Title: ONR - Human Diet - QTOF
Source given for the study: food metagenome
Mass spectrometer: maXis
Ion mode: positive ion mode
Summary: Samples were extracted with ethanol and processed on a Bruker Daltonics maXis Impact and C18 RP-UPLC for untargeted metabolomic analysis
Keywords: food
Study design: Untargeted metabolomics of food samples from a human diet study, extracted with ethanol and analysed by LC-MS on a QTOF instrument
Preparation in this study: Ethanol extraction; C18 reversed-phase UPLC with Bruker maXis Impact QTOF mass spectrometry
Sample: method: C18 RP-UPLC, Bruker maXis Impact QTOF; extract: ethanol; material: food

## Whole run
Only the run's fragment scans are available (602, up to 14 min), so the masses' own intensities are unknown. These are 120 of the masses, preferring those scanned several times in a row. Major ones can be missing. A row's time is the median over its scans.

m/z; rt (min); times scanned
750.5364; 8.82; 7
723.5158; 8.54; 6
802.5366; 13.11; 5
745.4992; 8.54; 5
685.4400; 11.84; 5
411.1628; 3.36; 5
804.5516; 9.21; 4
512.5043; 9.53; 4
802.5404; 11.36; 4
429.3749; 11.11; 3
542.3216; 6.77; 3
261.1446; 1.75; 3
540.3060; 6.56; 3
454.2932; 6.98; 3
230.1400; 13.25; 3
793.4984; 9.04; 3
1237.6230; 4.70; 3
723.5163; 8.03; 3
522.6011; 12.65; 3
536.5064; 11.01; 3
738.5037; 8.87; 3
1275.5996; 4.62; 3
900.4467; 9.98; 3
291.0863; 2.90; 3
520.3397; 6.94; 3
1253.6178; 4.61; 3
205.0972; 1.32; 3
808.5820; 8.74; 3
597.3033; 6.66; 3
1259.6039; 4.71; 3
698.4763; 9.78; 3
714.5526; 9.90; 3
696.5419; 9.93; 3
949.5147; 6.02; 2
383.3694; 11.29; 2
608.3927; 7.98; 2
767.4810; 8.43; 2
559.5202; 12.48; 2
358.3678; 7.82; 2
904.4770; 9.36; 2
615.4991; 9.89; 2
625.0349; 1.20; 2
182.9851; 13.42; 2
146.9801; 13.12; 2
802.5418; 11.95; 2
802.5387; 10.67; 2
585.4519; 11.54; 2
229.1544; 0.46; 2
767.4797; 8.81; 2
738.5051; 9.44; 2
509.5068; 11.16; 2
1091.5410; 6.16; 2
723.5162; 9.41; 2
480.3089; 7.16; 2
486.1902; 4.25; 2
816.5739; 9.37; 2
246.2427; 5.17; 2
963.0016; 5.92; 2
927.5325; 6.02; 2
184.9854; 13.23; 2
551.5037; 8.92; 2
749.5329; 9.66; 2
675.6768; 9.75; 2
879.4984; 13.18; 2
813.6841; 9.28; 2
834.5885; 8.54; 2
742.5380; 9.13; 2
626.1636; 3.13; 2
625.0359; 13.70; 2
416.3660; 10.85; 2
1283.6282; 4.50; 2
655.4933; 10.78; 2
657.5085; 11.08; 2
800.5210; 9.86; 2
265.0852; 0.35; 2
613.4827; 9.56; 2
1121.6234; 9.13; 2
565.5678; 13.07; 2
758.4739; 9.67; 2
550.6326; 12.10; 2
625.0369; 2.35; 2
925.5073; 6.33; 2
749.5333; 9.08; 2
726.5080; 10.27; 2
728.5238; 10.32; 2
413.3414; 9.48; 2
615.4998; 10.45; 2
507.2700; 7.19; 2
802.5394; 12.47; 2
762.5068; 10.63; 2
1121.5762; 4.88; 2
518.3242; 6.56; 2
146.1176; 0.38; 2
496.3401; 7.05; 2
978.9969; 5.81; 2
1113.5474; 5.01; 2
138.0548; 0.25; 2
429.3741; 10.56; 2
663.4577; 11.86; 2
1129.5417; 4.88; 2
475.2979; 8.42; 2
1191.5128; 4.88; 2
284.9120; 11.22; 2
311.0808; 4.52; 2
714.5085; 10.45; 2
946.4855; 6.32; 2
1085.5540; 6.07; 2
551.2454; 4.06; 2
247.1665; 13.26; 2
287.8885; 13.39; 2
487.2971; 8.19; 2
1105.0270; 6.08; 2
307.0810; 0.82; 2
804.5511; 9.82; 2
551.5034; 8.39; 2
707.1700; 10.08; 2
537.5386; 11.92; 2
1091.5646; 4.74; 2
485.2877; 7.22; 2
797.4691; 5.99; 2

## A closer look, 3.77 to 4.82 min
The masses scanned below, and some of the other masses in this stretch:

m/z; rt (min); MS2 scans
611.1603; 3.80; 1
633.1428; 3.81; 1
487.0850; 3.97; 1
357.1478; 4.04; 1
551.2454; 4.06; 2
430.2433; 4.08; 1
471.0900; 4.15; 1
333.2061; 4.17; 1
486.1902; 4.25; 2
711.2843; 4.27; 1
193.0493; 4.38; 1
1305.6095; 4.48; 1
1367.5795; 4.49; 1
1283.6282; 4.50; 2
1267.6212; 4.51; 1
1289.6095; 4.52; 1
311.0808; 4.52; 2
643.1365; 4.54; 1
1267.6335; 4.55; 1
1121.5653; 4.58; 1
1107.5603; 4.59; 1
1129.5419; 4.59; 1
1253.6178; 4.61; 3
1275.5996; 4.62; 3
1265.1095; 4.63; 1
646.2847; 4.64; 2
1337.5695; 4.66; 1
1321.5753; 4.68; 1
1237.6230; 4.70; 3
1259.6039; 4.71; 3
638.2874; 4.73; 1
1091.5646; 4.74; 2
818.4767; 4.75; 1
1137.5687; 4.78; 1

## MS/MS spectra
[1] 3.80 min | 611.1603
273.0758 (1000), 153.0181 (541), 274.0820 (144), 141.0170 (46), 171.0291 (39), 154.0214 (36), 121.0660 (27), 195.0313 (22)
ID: Composition C27H31O16+; not identified further. Estimated probability 0.99.
Fragment ions: 273.0758: C15H13O5+; 153.0181: C7H5O4+

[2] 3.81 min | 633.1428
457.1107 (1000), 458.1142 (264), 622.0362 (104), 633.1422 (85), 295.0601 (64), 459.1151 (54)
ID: Composition C27H30NaO16+; not identified further. Estimated probability 0.97.
Fragment ions: 633.1422: precursor; 457.1107: C21H22NaO10+; 295.0601: C17H11O5+

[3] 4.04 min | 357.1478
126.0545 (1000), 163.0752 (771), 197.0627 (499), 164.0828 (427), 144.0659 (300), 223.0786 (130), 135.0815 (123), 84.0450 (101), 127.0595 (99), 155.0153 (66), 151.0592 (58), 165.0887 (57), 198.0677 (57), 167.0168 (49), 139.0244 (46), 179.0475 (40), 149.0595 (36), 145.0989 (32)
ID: Ion formula probably C16H25N2O5S+. Estimated probability 0.55.
Fragment ions: 223.0786: C12H15O2S+; 197.0627: C10H13O2S+; 167.0168: C8H7O2S+; 164.0828: C10H12O2+•; 163.0752: C10H11O2+; 144.0659: C6H10NO3+; 135.0815: C9H11O+; 126.0545: C6H8NO2+; 84.0450: C4H6NO+

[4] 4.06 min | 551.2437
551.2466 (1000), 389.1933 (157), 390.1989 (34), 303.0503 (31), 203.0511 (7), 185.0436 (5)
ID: Likely formula C26H40O11 ([M+Na]+, ion C26H40NaO11+). Estimated probability 0.97.
Fragment ions: 551.2466: precursor; 389.1933: C20H30NaO6+; 303.0503: C15H11O7+
Possible structures for C26H40O11 [M+Na]+ (probability): CC1(C(=O)OC2OC(CO)C(O)C(O)C2O)CCCC2(C)C1CCC13CC(CC(O)C12)C(O)(CO)C3=O, p=11%; other, p=89%

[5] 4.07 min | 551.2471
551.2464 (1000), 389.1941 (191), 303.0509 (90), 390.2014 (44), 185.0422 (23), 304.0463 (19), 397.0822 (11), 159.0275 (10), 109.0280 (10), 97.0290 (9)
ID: Likely formula C26H40O11 ([M+Na]+, ion C26H40NaO11+). Estimated probability 0.84.
Fragment ions: 551.2464: precursor; 390.2014: C20H31NaO6+•; 389.1941: C20H30NaO6+; 303.0509: C15H11O7+; 185.0422: C6H10NaO5+; 159.0275: C4H8NaO5+; 109.0280: C6H5O2+; 97.0290: C5H5O2+

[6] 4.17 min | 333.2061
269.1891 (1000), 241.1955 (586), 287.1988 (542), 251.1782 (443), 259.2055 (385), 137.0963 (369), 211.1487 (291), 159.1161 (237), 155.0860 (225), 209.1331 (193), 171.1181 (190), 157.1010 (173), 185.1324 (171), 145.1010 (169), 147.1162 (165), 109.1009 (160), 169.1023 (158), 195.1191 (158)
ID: Composition C20H29O4+; not identified further. Estimated probability 1.00.
Fragment ions: 259.2055: C18H27O+ loss of C2H2O3; 241.1955: C18H25+ loss of C2H4O4; 211.1487: C16H19+; 185.1324: C14H17+; 171.1181: C13H15+; 169.1023: C13H13+; 157.1010: C12H13+; 155.0860: C12H11+; 147.1162: C11H15+; 145.1010: C11H13+; 137.0963: C9H13O+; 109.1009: C8H13+

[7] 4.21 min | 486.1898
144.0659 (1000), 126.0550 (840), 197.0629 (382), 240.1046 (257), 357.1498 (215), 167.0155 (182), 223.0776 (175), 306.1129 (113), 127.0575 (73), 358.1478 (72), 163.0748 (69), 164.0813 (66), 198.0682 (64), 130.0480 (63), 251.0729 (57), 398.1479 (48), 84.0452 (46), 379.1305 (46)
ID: By mass alone: 144.0659 C6H10NO3+, 126.0550 C6H8NO2+. No confident formula. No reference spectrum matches.

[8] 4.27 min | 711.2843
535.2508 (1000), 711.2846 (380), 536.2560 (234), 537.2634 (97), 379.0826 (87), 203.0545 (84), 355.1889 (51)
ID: Likely formula C32H48O16 ([M+Na]+, ion C32H48NaO16+). Estimated probability 0.78.
Fragment ions: 711.2846: precursor; 535.2508: C26H40NaO10+; 379.0826: C21H15O7+; 355.1889: C20H28NaO4+; 203.0545: C8H11O6+

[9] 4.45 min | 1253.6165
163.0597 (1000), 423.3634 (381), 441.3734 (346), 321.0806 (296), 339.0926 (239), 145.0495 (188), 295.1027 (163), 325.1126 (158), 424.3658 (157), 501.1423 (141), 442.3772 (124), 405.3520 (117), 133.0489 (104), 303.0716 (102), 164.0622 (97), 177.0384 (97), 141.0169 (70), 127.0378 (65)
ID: Composition C59H97O28+; not identified further. Estimated probability 1.00.
Fragment ions: 441.3734: C30H49O2+; 423.3634: C30H47O+; 405.3520: C30H45+; 339.0926: C12H19O11+; 325.1126: C12H21O10+; 303.0716: C12H15O9+; 295.1027: C11H19O9+; 163.0597: C6H11O5+; 145.0495: C6H9O4+; 133.0489: C5H9O4+

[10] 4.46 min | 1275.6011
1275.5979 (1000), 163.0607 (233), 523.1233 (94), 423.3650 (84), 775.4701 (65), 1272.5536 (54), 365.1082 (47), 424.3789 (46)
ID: Likely formula C59H96O28 ([M+Na]+, ion C59H96NaO28+). This ion alone may not settle the call. Estimated probability 0.90.
Fragment ions: 1275.5979: precursor; 775.4701: C36H71O17+; 365.1082: C14H21O11+; 163.0607: C6H11O5+

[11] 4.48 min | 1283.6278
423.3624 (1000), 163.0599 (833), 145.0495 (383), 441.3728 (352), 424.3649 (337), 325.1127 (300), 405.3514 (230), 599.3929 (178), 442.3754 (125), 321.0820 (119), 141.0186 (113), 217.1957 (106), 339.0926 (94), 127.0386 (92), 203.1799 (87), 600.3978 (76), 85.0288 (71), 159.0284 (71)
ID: Composition C60H99O29+; not identified further. Estimated probability 0.99.
Fragment ions: 441.3728: C30H49O2+; 423.3624: C30H47O+; 405.3514: C30H45+; 339.0926: C12H19O11+; 325.1127: C12H21O10+; 321.0820: C12H17O10+; 217.1957: C16H25+; 203.1799: C15H23+; 163.0599: C6H11O5+; 159.0284: C6H7O5+; 145.0495: C6H9O4+; 141.0186: C6H5O4+; 127.0386: C6H7O3+; 85.0288: C4H5O2+

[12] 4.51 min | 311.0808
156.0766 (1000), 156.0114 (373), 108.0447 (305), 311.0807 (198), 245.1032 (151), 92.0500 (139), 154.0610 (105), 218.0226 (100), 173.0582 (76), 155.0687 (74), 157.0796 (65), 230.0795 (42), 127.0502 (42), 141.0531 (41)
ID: Composition C12H15N4O4S+; not identified further. Estimated probability 1.00.
Fragment ions: 311.0807: precursor; 245.1032: C12H13N4O2+ loss of H2O2S; 218.0226: C6H8N3O4S+ loss of C6H7N; 156.0766: C6H10N3O2+; 156.0114: C6H6NO2S+; 154.0610: C6H8N3O2+; 127.0502: C5H7N2O2+; 108.0447: C6H6NO+; 92.0500: C6H6N+

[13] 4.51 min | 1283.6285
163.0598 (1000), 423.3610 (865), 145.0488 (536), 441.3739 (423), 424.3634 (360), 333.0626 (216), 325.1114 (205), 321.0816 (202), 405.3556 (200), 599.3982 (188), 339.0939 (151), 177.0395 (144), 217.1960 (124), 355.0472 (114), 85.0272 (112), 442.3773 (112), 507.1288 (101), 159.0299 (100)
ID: Likely formula C60H98O29 ([M+H]+, ion C60H99O29+). Estimated probability 0.93.
Fragment ions: 507.1288: C27H23O10+; 441.3739: C30H49O2+; 423.3610: C30H47O+; 339.0939: C12H19O11+; 321.0816: C12H17O10+; 217.1960: C16H25+; 177.0395: C6H9O6+; 163.0598: C6H11O5+; 159.0299: C6H7O5+; 145.0488: C6H9O4+

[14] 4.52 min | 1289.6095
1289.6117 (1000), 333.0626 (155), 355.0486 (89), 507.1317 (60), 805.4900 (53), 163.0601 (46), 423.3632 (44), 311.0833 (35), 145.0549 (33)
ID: Composition C60H98NaO28+; not identified further. This ion alone may not settle the call. Estimated probability 0.96.
Fragment ions: 1289.6117: precursor; 507.1317: C18H28NaO15+; 423.3632: C30H47O+; 355.0486: C9H16NaO13+; 163.0601: C6H11O5+

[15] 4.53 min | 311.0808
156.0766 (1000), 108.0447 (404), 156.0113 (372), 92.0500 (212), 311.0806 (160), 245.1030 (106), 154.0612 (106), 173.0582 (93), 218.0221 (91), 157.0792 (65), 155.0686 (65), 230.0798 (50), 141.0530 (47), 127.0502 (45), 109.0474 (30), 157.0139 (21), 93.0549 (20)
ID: Composition C12H15N4O4S+; not identified further. Estimated probability 1.00.
Fragment ions: 311.0806: precursor; 245.1030: C12H13N4O2+ loss of H2O2S; 156.0766: C6H10N3O2+; 156.0113: C6H6NO2S+; 154.0612: C6H8N3O2+; 127.0502: C5H7N2O2+; 108.0447: C6H6NO+; 92.0500: C6H6N+

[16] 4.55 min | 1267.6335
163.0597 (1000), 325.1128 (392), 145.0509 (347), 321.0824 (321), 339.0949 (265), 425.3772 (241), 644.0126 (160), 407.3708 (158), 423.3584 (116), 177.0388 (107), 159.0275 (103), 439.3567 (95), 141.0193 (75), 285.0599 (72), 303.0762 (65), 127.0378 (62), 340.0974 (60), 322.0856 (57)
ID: Tentatively CC1(C)CCC2(C(=O)OC3OC(CO)C(O)C(O)C3O)CCC3(C)C(=CCC4C5(C)CCC(OC6OC(CO)C(O)C(OC7OC(CO)C(O)C(O)C7O)C6OC6OC(CO)C(O)C(O)C6OC6OC(CO)C(O)C(O)C6O)C(C)(C)C5CCC43C)C2C1 or a related isomer (C60H98O28, [M+H]+). Estimated probability 0.51.
Fragment ions: 439.3567: C30H47O2+; 425.3772: C30H49O+; 325.1128: C12H21O10+; 321.0824: C12H17O10+; 285.0599: C12H13O8+; 177.0388: C6H9O6+; 163.0597: C6H11O5+; 141.0193: C6H5O4+

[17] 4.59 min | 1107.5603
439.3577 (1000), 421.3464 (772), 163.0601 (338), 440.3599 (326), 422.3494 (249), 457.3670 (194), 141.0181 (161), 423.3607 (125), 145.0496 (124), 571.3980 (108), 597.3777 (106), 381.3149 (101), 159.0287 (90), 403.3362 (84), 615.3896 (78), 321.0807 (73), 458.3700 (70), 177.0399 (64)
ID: Level 3: C53H86O24 | [M+H]+ | CC1(C)CC2C3=CCC4C5(C)CCC(OC6OC(C(=O)O)C(O)C(O)C6OC6OC(CO)C(O)C(O)C6O)C(C)(CO)C5CCC4(C)C3(C)CCC2(C)C(OC2OCC(O)C(OC3OC(CO)C(O)C(O)C3O)C2O)C1O or isomer.
Fragment ions: 615.3896: C36H55O8+; 457.3670: C30H49O3+; 439.3577: C30H47O2+; 421.3464: C30H45O+; 403.3362: C30H43+; 381.3149: C27H41O+; 163.0601: C6H11O5+; 159.0287: C6H7O5+; 145.0496: C6H9O4+; 141.0181: C6H5O4+

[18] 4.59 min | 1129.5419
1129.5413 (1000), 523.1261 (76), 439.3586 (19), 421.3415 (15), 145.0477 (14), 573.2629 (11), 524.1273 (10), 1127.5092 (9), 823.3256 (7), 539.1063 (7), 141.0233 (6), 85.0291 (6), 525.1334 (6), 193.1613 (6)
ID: Comes out with scan 17, and the two masses fit one molecule, C53H86O24, as [M+H]+ there and [M+Na]+ here. So this ion is probably C53H86NaO24+.

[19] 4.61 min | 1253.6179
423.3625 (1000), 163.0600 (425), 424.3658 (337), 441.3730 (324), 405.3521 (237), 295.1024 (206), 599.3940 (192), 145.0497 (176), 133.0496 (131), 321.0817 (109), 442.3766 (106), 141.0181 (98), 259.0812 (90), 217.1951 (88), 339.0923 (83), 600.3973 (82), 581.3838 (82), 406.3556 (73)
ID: Elutes with scan 10, and the two masses fit one molecule, C59H96O28, as [M+Na]+ there and [M+H]+ here. Tentatively CC1(C)CC(OC2OCC(O)C(O)C2OC2OC(CO)C(O)C(O)C2O)C2(C)CCC3(C)C(=CCC4C5(C)CCC(OC6OC(C(=O)O)C(O)C(O)C6OC6OC(CO)C(O)C(O)C6OC6OC(CO)C(O)C(O)C6O)C(C)(CO)C5CCC43C)C2C1 or a related isomer (C59H96O28, [M+H]+). Estimated probability 0.51.
Fragment ions: 441.3730: C30H49O2+; 423.3625: C30H47O+; 405.3521: C30H45+; 339.0923: C12H19O11+; 321.0817: C12H17O10+; 295.1024: C11H19O9+; 259.0812: C11H15O7+; 217.1951: C16H25+; 163.0600: C6H11O5+; 145.0497: C6H9O4+; 141.0181: C6H5O4+; 133.0496: C5H9O4+

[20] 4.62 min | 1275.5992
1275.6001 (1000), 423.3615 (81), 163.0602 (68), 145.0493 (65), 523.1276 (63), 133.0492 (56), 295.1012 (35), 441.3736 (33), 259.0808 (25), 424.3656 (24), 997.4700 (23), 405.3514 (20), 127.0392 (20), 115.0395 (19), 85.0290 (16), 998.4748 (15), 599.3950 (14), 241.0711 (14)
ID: Elutes with scan 19, and the two masses fit one molecule, C59H96O28, as [M+H]+ there and [M+Na]+ here. The ion is then C59H96NaO28+.
Fragment ions: 1275.6001: precursor; 441.3736: C30H49O2+; 295.1012: C9H20NaO9+; 259.0808: C11H15O7+; 241.0711: C11H13O6+; 163.0602: C6H11O5+; 145.0493: C6H9O4+; 133.0492: C5H9O4+; 127.0392: C6H7O3+; 115.0395: C5H7O3+; 85.0290: C4H5O2+

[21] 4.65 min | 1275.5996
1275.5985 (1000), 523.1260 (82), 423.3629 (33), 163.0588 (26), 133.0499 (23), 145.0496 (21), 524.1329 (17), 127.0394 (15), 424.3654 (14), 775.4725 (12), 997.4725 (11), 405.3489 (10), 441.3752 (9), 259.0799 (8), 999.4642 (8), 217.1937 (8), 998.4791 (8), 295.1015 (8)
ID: Elutes with scan 19, and together they fit one molecule, C59H96O28, as [M+H]+ there and [M+Na]+ here. The ion is then C59H96NaO28+.
Fragment ions: 1275.5985: precursor; 775.4725: C36H71O17+; 441.3752: C30H49O2+; 423.3629: C30H47O+; 295.1015: C9H20NaO9+; 259.0799: C9H16NaO7+; 145.0496: C6H9O4+; 133.0499: C5H9O4+; 127.0394: C6H7O3+

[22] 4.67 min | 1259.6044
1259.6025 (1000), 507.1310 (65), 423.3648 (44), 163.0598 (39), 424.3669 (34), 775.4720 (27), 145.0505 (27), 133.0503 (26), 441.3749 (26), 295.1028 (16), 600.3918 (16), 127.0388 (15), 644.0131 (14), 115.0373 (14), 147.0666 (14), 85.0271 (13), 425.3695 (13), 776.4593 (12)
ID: Likely formula C59H96O27 ([M+Na]+, ion C59H96NaO27+). A better scan would help confirm this. Estimated probability 0.71.
Fragment ions: 1259.6025: precursor; 776.4593: C39H68O15+•; 775.4720: C36H71O17+; 441.3749: C30H49O2+; 424.3669: C28H49NaO+•; 295.1028: C11H19O9+; 163.0598: C6H11O5+; 145.0505: C6H9O4+; 133.0503: C5H9O4+; 127.0388: C6H7O3+; 115.0373: C3H8NaO3+; 85.0271: C2H6NaO2+
Possible structures for C59H96O27 [M+Na]+ (probability): Leonloside D, CC1OC(OC2C(CO)OC(OCC3OC(OC(=O)C45CCC(C)(C)CC4C4=CCC6C7(C)CCC(OC8OCC(OC9OC(CO)C(O)C(O)C9O)C(O)C8O)C(C)(CO)C7CCC6(C)C4(C)CC5)C(O)C(O)C3O)C(O)C2O)C(O)C(O)C1O, p=18%; Macranthoidin A, CC1OC(OC2C(OC3CCC4(C)C(CCC5(C)C4CC=C4C6CC(C)(C)CCC6(C(=O)OC6OC(COC7OC(CO)C(O)C(O)C7O)C(O)C(O)C6O)CCC45C)C3(C)CO)OCC(O)C2O)C(O)C(OC2OC(CO)C(O)C(O)C2O)C1O, p=10%; CC1OC(OC2C(OC3C(OC4CCC5(C)C(CCC6(C)C5CC=C5C7CC(C)(C)CC(OC8OCC(O)C(O)C8OC8OC(CO)C(O)C(O)C8O)C7(C)CCC56C)C4(C)CO)OC(C(=O)O)C(O)C3O)OC(CO)C(O)C2O)C(O)C(O)C1O, p=6%; CC1OC(OC2C(OC3C(OC4CC(C)(CO)C5CCC6(C)C(CC=C7C8CC(C)(C)CC(OC9OCC(O)C(O)C9OC9OC(CO)C(O)C(O)C9O)C8(C)CCC76C)C5(C)C4)OC(C(=O)O)C(O)C3O)OC(CO)C(O)C2O)C(O)C(O)C1O, p=5%; Cauloside G, CC1OC(OC2C(CO)OC(OCC3OC(OC(=O)C45CCC(C)(C)CC4C4=CCC6C7(C)CCC(OC8OCC(O)C(O)C8OC8OC(CO)C(O)C(O)C8O)C(C)(CO)C7CCC6(C)C4(C)CC5)C(O)C(O)C3O)C(O)C2O)C(O)C(O)C1O, p=3%; other, p=58%

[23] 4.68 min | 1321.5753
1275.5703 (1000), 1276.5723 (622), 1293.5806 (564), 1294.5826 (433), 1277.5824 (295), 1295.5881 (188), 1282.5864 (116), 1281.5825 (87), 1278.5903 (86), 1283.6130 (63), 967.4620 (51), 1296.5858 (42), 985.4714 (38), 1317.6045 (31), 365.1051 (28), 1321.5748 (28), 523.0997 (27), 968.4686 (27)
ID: Mass differences fit CO to 1293.5806, CH2O2 to 1275.5703. No confident formula. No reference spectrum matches.

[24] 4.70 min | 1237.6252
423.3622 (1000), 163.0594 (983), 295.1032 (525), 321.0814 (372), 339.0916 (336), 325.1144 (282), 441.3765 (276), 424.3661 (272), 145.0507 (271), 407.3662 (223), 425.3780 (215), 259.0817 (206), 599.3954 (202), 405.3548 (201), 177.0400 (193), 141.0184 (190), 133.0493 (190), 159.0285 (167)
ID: Elutes with scan 22, and together they fit one molecule, C59H96O27, as [M+Na]+ there and [M+H]+ here. That would make the ion C59H97O27+.
Fragment ions: 425.3780: C30H49O+; 423.3622: C30H47O+; 407.3662: C30H47+; 339.0916: C12H19O11+; 325.1144: C12H21O10+; 321.0814: C12H17O10+; 295.1032: C11H19O9+; 259.0817: C11H15O7+; 177.0400: C6H9O6+; 163.0594: C6H11O5+; 159.0285: C6H7O5+; 145.0507: C6H9O4+; 141.0184: C6H5O4+; 133.0493: C5H9O4+

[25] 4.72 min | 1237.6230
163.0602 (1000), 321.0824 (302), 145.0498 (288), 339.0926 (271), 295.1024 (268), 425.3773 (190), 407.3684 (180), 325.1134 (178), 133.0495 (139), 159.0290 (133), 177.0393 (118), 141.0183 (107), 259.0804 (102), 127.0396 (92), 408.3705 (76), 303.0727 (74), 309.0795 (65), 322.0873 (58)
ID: Comes out with scan 22, and together they fit one molecule, C59H96O27, as [M+Na]+ there and [M+H]+ here. The ion is then C59H97O27+.
Fragment ions: 425.3773: C30H49O+; 407.3684: C30H47+; 339.0926: C12H19O11+; 325.1134: C12H21O10+; 321.0824: C12H17O10+; 303.0727: C12H15O9+; 295.1024: C11H19O9+; 177.0393: C6H9O6+; 163.0602: C6H11O5+; 159.0290: C6H7O5+; 145.0498: C6H9O4+; 141.0183: C6H5O4+; 133.0495: C5H9O4+; 127.0396: C6H7O3+

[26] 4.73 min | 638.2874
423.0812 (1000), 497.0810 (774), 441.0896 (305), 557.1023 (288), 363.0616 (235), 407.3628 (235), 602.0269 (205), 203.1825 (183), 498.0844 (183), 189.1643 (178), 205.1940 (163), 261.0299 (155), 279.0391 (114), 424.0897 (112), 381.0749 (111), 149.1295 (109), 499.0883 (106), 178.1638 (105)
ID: No confident formula. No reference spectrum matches.

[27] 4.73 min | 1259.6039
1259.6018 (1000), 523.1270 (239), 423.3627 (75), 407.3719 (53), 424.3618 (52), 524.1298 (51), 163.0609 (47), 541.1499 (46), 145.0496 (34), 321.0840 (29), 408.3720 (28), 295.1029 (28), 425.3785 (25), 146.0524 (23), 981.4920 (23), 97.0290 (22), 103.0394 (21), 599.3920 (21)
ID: Ion formula probably C59H96NaO27+. A better scan would help confirm this.

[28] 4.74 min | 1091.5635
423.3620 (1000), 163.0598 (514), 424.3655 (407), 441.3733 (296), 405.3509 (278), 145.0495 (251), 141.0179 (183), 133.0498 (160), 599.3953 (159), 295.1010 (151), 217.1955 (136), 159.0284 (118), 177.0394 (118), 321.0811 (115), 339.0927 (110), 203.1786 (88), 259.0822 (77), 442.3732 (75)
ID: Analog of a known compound (CC1(C)CCC2(COC3OC(CO)C(O)C(O)C3O)C(O)CC3(C)C(=CCC4C5(C)CCC(OC6OC(COC7OC(COC8OCC(O)C(O)C8O)C(O)C(O)C7O)C(O)C(O)C6O)C(C)(C)C5CCC43C)C2C1); mass difference +13.9793, +O -H2. So [M+H]+ of C53H86O23. Treat the relationship as a lead only.
Fragment ions: 441.3733: C30H49O2+; 423.3620: C30H47O+; 405.3509: C30H45+; 339.0927: C12H19O11+; 259.0822: C11H15O7+; 217.1955: C16H25+; 177.0394: C6H9O6+; 163.0598: C6H11O5+; 159.0284: C6H7O5+; 145.0495: C6H9O4+; 141.0179: C6H5O4+; 133.0498: C5H9O4+

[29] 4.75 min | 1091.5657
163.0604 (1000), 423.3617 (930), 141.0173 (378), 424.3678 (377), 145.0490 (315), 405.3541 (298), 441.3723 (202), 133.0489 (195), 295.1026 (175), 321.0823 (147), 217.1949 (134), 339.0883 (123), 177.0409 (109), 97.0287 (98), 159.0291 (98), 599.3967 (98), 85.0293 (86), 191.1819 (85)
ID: Likely formula C53H86O23 ([M+H]+, ion C53H87O23+). Estimated probability 0.95.
Fragment ions: 441.3723: C30H49O2+; 423.3617: C30H47O+; 339.0883: C19H15O6+; 321.0823: C12H17O10+; 295.1026: C11H19O9+; 217.1949: C16H25+; 163.0604: C6H11O5+; 159.0291: C6H7O5+; 145.0490: C6H9O4+; 133.0489: C5H9O4+; 97.0287: C5H5O2+; 85.0293: C4H5O2+
Possible structures for C53H86O23 [M+H]+ (probability): CC1(C)CC(OC2OCC(O)C(O)C2O)C2(C)CCC3(C)C(=CCC4C5(C)CCC(OC6OC(C(=O)O)C(O)C(O)C6OC6OC(CO)C(O)C(O)C6OC6OC(CO)C(O)C(O)C6O)C(C)(CO)C5CCC43C)C2C1 (in silico), p=9%; CC1(C)CC2C3=CCC4C5(C)CCC(OC6OC(C(=O)O)C(O)C(O)C6OC6OC(CO)C(O)C(O)C6OC6OC(CO)C(O)C(O)C6O)C(C)(CO)C5CCC4(C)C3(C)CCC2(C)CC1OC1OCC(O)C(O)C1O, p=8%; other, p=83%

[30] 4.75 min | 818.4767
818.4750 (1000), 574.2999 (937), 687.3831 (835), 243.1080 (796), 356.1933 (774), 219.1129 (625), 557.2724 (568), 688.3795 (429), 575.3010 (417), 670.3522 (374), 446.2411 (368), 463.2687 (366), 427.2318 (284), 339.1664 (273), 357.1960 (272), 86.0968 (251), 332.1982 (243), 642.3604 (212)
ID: By mass alone: 86.0968 C5H12N+. Possible markers: 86.0968 (leucine or isoleucine immonium). No confident formula. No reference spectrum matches.

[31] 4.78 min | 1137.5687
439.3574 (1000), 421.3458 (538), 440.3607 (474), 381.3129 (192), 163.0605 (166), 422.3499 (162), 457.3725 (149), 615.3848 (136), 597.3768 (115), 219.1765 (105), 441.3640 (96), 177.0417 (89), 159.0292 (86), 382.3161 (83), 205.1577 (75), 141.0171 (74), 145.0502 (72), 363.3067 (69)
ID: By mass alone: 163.0605 C6H11O5+, 159.0292 C6H7O5+. Possible markers: 163.0605 (hexose oxonium). No confident formula. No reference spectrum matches.

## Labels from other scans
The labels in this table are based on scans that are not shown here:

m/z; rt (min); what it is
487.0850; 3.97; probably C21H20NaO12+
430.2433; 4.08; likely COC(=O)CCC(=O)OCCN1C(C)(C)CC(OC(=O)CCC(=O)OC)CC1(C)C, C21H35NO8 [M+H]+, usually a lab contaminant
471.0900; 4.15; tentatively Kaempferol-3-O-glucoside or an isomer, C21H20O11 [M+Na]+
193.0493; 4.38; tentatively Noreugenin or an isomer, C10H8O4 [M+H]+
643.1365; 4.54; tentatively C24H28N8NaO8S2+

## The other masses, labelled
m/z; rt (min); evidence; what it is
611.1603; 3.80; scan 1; C27H31O16+
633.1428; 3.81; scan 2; C27H30NaO16+
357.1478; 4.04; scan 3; tentatively C16H25N2O5S+
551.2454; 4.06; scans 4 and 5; probably C26H40O11 [M+Na]+
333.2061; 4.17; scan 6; C20H29O4+
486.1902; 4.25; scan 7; unlabelled
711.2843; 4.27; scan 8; probably C32H48O16 [M+Na]+
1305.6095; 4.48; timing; probably [M+Na]+ of the molecule that gives 1283.6282 (C60H98O29)
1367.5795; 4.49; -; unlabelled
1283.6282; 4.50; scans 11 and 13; probably C60H98O29 [M+H]+
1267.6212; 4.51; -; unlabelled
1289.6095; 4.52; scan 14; probably C60H98NaO28+
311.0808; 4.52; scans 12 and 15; C12H15N4O4S+
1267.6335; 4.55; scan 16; tentatively CC1(C)CCC2(C(=O)OC3OC(CO)C(O)C(O)C3O)CCC3(C)C(=CCC4C5(C)CCC(OC6OC(CO)C(O)C(OC7OC(CO)C(O)C(O)C7O)C6OC6OC(CO)C(O)C(O)C6OC6OC(CO)C(O)C(O)C6O)C(C)(C)C5CCC43C)C2C1 or an isomer, C60H98O28 [M+H]+
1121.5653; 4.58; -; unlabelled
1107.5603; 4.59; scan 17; tentatively CC1(C)CC2C3=CCC4C5(C)CCC(OC6OC(C(=O)O)C(O)C(O)C6OC6OC(CO)C(O)C(O)C6O)C(C)(CO)C5CCC4(C)C3(C)CCC2(C)C(OC2OCC(O)C(OC3OC(CO)C(O)C(O)C3O)C2O)C1O or an isomer, C53H86O24 [M+H]+
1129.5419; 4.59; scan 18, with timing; probably [M+Na]+ of the molecule that gives 1107.5603 (C53H86O24)
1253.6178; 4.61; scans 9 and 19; tentatively CC1(C)CC(OC2OCC(O)C(O)C2OC2OC(CO)C(O)C(O)C2O)C2(C)CCC3(C)C(=CCC4C5(C)CCC(OC6OC(C(=O)O)C(O)C(O)C6OC6OC(CO)C(O)C(O)C6OC6OC(CO)C(O)C(O)C6O)C(C)(CO)C5CCC43C)C2C1 or an isomer, C59H96O28 [M+H]+
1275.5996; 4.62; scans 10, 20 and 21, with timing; probably [M+Na]+ of the molecule that gives 1253.6178 (C59H96O28)
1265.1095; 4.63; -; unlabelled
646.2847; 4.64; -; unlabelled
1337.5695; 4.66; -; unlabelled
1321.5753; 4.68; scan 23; unlabelled
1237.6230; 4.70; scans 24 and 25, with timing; probably [M+H]+ of the molecule that gives 1259.6039 (C59H96O27)
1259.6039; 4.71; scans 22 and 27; probably C59H96O27 [M+Na]+
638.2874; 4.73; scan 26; unlabelled
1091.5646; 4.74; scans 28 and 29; probably C53H86O23 [M+H]+
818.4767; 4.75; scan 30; unlabelled
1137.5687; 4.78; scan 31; unlabelled

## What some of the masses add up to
- At 4.50 min, 2 masses probably come from one molecule, C60H98O29: 1283.6282 [M+H]+ and 1305.6095 [M+Na]+.
- At 4.59 min, 2 masses probably come from one molecule, tentatively CC1(C)CC2C3=CCC4C5(C)CCC(OC6OC(C(=O)O)C(O)C(O)C6OC6OC(CO)C(O)C(O)C6O)C(C)(CO)C5CCC4(C)C3(C)CCC2(C)C(OC2OCC(O)C(OC3OC(CO)C(O)C(O)C3O)C2O)C1O or an isomer (C53H86O24): 1107.5603 [M+H]+ and 1129.5419 [M+Na]+.
- At 4.61 min, 2 masses probably come from one molecule, tentatively CC1(C)CC(OC2OCC(O)C(O)C2OC2OC(CO)C(O)C(O)C2O)C2(C)CCC3(C)C(=CCC4C5(C)CCC(OC6OC(C(=O)O)C(O)C(O)C6OC6OC(CO)C(O)C(O)C6OC6OC(CO)C(O)C(O)C6O)C(C)(CO)C5CCC43C)C2C1 or an isomer (C59H96O28): 1253.6178 [M+H]+ and 1275.5996 [M+Na]+.
- At 4.71 min, 2 masses probably come from one molecule, C59H96O27: 1259.6039 [M+Na]+ and 1237.6230 [M+H]+.